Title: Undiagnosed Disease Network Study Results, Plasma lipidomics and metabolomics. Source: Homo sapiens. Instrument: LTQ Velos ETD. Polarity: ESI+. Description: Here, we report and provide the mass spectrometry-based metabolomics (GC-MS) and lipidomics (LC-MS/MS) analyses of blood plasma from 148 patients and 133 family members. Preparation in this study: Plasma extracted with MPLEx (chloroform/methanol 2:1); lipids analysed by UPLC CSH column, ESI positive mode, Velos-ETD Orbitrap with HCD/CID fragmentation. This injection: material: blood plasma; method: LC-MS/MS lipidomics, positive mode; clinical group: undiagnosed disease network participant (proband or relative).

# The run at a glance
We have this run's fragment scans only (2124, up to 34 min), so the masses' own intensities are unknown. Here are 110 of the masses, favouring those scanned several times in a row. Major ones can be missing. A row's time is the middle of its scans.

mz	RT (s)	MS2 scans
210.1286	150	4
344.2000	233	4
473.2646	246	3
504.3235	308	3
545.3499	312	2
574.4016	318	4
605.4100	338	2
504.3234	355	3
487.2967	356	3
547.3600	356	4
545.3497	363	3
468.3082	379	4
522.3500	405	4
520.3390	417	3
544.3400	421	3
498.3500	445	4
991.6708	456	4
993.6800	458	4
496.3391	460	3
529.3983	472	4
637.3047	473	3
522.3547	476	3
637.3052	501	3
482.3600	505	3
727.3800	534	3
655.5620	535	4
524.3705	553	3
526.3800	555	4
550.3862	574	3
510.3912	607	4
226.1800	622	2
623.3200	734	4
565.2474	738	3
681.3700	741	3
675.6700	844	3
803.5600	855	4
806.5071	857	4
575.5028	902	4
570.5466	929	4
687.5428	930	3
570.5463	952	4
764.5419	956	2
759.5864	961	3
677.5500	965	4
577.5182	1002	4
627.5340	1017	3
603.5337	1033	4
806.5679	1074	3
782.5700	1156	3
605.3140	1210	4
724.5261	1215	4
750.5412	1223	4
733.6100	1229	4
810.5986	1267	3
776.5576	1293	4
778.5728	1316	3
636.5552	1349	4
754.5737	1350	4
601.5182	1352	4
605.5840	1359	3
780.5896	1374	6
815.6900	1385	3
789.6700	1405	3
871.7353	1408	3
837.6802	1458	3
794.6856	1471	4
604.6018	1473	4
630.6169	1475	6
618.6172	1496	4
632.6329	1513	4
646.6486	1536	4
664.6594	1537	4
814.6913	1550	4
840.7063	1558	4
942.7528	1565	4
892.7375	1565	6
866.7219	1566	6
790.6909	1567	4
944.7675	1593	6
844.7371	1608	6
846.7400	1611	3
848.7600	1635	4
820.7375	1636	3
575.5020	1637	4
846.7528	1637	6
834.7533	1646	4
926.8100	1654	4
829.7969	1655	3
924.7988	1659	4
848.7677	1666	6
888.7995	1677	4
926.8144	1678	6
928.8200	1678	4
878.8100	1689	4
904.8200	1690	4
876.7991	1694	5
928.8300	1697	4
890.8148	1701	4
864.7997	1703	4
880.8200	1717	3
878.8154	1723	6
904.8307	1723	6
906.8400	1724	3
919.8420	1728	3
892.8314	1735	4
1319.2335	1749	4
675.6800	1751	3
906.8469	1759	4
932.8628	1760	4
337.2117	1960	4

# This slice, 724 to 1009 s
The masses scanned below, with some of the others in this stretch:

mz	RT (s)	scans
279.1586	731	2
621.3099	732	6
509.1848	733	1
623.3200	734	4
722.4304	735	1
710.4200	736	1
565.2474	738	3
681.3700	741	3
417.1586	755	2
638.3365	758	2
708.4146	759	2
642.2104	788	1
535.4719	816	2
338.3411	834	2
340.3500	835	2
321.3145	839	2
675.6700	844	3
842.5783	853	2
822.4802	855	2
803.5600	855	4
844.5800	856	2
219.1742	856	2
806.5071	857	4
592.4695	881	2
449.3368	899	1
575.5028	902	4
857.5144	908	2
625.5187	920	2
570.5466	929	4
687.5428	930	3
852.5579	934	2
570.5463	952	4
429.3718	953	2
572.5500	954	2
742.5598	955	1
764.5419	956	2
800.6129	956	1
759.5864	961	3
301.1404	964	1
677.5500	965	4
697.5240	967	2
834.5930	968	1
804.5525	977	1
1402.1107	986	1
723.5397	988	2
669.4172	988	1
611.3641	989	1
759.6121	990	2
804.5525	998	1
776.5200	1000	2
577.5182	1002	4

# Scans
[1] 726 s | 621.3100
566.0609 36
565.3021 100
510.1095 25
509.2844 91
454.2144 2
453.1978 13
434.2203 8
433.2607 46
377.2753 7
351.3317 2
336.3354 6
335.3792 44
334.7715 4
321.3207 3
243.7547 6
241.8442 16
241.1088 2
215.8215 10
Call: Ion formula C33H51O7P2+; adduct and structure open. This scan alone may not settle the call. Much of the strong signal is not assigned to this ion.

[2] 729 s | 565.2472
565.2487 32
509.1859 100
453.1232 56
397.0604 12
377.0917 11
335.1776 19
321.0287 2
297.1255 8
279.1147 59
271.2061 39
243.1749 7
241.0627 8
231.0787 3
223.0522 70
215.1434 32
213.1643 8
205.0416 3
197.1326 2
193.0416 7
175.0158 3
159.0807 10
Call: Ion formula probably C29H43O7P2+. Confidence 0.58.
Peak assignments: 159.0807 = C11H11O+ | 213.1643 = C16H21+ | 215.1434 = C15H19O+ | 223.0522 = C11H12O3P+ | 241.0627 = C11H14O4P+ | 243.1749 = C17H23O+ | 271.2061 = C19H27O+ | 279.1147 = C15H20O3P+ | 297.1255 = C15H22O4P+ | 335.1776 = C19H28O3P+ | 377.0917 = C15H23O7P2+ | 397.0604 = C17H19O7P2+ | 453.1232 = C21H27O7P2+ | 509.1859 = C25H35O7P2+ | 565.2487 = precursor

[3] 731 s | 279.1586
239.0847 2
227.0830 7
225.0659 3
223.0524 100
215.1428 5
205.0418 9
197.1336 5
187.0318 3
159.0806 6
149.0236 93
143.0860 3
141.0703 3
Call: Ion formula C16H23O4+; adduct and structure open.

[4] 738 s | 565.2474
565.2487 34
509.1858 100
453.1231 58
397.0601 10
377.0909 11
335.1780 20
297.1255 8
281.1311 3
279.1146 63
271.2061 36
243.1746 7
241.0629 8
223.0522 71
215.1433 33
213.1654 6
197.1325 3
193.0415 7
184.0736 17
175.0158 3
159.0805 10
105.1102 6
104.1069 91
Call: Ion formula probably C29H43O7P2+. Confidence 0.58.
Peak assignments: 159.0805 = C11H11O+ | 215.1433 = C15H19O+ | 223.0522 = C11H12O3P+ | 241.0629 = C11H14O4P+ | 243.1746 = C17H23O+ | 271.2061 = C19H27O+ | 279.1146 = C15H20O3P+ | 297.1255 = C15H22O4P+ | 335.1780 = C19H28O3P+ | 377.0909 = C15H23O7P2+ | 397.0601 = C17H19O7P2+ | 453.1231 = C21H27O7P2+ | 509.1858 = C25H35O7P2+ | 565.2487 = precursor

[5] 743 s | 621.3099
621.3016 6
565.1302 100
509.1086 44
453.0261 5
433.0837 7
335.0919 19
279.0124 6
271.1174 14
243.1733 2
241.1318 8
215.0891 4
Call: Ion formula C33H51O7P2+; adduct and structure open. This scan alone may not settle the call. Much of the strong signal is not assigned to this ion.

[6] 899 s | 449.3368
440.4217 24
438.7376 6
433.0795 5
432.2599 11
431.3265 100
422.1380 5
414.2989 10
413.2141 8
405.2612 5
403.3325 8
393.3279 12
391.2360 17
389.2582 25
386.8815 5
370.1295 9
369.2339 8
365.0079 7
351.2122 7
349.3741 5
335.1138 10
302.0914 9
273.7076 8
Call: Ion formula C26H45N2O4+; adduct and structure open. Confidence 0.93.
Peak assignments: 403.3325 = C25H43N2O2+ | 414.2989 = C26H40NO3+ | 431.3265 = C26H43N2O3+

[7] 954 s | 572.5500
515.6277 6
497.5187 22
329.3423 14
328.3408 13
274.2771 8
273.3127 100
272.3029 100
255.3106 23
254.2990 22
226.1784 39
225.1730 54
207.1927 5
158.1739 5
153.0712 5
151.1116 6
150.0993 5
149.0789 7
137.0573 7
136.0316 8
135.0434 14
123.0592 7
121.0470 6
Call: Losses from the precursor: C2H5NO2 to 497.5187. By mass alone: 151.1116 C10H15O+. No formula scored well. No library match.

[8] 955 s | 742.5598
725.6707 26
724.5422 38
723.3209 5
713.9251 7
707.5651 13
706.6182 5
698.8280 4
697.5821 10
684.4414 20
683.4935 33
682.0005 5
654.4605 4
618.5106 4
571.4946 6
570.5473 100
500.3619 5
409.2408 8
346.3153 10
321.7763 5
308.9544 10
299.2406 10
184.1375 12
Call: Ion formula probably C45H76NO7+.

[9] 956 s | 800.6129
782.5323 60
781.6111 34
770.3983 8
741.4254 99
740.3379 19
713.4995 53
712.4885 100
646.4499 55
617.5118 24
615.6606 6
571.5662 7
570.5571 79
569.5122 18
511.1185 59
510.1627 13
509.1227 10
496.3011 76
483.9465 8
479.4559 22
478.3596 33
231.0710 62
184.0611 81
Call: Ion formula probably C45H87NO8P+. This scan alone may not settle the call.

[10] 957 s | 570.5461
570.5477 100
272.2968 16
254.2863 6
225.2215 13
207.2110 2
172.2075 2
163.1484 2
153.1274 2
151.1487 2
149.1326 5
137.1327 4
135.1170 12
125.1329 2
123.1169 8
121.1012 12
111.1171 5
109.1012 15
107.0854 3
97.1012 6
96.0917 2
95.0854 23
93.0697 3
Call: By mass alone: 163.1484 C12H19+, 153.1274 C10H17O+, 151.1487 C11H19+, 149.1326 C11H17+, 137.1327 C10H17+, 135.1170 C10H15+, 125.1329 C9H17+, 123.1169 C9H15+, 121.1012 C9H13+, 111.1171 C8H15+, 109.1012 C8H13+, 107.0854 C8H11+, 97.1012 C7H13+, 95.0854 C7H11+, 93.0697 C7H9+. No formula scored well. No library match.

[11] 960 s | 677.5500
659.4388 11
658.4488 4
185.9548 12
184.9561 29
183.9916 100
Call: Likely inorganic or metal-containing ion. This scan alone may not settle the call. Confidence 0.76.

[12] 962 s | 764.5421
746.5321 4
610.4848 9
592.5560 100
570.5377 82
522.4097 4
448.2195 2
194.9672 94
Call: Ion formula probably C40H79NO10P+. This scan alone may not settle the call. Confidence 0.71.
Peak assignments: 610.4848 = C39H64NO4+ | 746.5321 = C40H77NO9P+

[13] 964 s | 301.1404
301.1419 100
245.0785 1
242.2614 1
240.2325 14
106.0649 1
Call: Ion formula probably C16H22NaO4+.

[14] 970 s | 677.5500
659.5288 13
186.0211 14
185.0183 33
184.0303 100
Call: Ion formula probably C37H76N2O6P+. The selected precursor is its M+2 isotope peak. Confidence 0.59.

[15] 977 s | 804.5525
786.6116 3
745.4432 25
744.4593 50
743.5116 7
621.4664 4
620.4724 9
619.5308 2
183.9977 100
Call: Ion formula probably C46H79NO8P+. This scan alone may not settle the call. Much of the strong signal is not assigned to this ion.

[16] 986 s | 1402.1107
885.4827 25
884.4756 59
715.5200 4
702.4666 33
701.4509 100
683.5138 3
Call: Ion formula C78H155N4O12P2+; adduct and structure open. This ion alone may not settle the call. Much of the strong signal is not assigned to this ion.

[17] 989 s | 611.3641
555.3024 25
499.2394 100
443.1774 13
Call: Ion formula probably C40H52O3P+. Confidence 0.66. Class: Benzene and substituted derivatives.
Possible structures for C40H51O3P [M+H]+ (probability): CC(C)(C)c1ccc(OP(Oc2ccc(-c3ccccc3)cc2)Oc2ccc(C(C)(C)C)cc2C(C)(C)C)c(C(C)(C)C)c1 (in silico), p=0.10 | other, p=0.90
Peak assignments: 443.1774 = C28H28O3P+ | 499.2394 = C32H36O3P+ | 555.3024 = C36H44O3P+

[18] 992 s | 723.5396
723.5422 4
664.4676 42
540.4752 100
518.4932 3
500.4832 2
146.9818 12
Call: Tentatively the lipid SM 34:2;O2 (C39H77N2O6P, [M+Na]+). Confidence 0.55.
Peak assignments: 146.9818 = C2H5NaO4P+ | 540.4752 = C34H63NNaO2+ | 664.4676 = C36H68NNaO6P+ | 723.5422 = precursor

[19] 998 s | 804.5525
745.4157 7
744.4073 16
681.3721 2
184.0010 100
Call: Ion C46H79NO8P+, likely [M+H]+ of C46H78NO8P; structure open. Confidence 0.93. Class: Glycerophospholipids. This scan alone may not settle the call.
Peak assignments: 184.0010 = C3H7NO6P+

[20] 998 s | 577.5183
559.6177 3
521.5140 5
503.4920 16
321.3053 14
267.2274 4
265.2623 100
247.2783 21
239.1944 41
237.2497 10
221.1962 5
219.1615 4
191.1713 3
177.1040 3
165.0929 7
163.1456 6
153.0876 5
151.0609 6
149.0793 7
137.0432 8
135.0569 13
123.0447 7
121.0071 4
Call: Ion formula C37H69O4+; adduct and structure open. This scan alone may not settle the call. Much of the strong signal is not assigned to this ion.

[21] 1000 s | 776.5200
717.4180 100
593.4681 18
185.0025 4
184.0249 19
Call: Ion formula C42H76NNaO8P+; adduct and structure open. This scan alone may not settle the call. Much of the strong signal is not assigned to this ion.

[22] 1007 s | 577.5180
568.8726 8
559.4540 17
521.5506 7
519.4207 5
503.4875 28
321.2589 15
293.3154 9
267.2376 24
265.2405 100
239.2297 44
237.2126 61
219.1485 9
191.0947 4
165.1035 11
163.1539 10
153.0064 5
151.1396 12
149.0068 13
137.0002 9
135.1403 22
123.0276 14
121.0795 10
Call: Ion formula C37H69O4+; adduct and structure open. This scan alone may not settle the call. Much of the strong signal is not assigned to this ion.

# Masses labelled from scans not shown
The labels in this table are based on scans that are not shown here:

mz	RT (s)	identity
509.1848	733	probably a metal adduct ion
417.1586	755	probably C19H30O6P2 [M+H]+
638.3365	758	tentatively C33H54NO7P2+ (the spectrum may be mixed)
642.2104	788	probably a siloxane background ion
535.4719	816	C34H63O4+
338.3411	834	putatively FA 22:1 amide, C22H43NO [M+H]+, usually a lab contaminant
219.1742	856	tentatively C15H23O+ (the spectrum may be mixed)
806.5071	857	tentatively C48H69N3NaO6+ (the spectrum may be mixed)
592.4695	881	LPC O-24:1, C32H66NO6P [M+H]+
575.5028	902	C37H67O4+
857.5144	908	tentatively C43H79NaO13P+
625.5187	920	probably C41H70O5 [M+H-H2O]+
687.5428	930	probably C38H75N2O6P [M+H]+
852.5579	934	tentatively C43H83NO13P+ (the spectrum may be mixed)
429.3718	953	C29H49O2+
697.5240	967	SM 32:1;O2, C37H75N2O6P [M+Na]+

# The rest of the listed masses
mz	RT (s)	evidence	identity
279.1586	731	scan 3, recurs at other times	probably C16H23O4+ (perhaps background, or a peak's tail)
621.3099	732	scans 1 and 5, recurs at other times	probably C33H51O7P2+ (the spectrum may be mixed) (perhaps background, or a peak's tail)
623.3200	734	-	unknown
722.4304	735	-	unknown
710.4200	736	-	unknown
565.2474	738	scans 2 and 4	tentatively C29H43O7P2+
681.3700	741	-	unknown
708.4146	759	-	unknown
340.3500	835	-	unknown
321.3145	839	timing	probably [M+H-NH3]+ of the molecule that gives 338.3411 (putatively FA 22:1 amide), usually a lab contaminant
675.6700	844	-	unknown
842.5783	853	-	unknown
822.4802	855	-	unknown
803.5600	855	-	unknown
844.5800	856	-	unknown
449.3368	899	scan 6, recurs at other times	C26H45N2O4+ (perhaps background, or a peak's tail)
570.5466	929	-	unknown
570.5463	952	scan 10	unknown
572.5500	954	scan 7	unknown
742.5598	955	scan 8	tentatively C45H76NO7+
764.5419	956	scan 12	tentatively C40H79NO10P+
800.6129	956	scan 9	tentatively C45H87NO8P+
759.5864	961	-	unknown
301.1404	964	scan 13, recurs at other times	tentatively C16H22NaO4+ (perhaps background, or a peak's tail)
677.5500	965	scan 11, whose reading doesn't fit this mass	unknown
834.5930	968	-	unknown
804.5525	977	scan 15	tentatively C46H79NO8P+ (the spectrum may be mixed)
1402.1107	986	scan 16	probably C78H155N4O12P2+ (the spectrum may be mixed)
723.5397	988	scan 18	tentatively SM 34:2;O2, C39H77N2O6P [M+Na]+
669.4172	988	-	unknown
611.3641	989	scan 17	tentatively C40H52O3P+
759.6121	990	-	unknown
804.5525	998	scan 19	probably C46H78NO8P [M+H]+
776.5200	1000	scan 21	probably C42H76NNaO8P+ (the spectrum may be mixed)
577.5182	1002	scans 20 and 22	probably C37H69O4+ (the spectrum may be mixed)

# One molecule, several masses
- At 834 s, 2 masses probably come from one molecule, putatively FA 22:1 amide (C22H43NO), usually a lab contaminant: 338.3411 [M+H]+ and 321.3145 [M+H-NH3]+.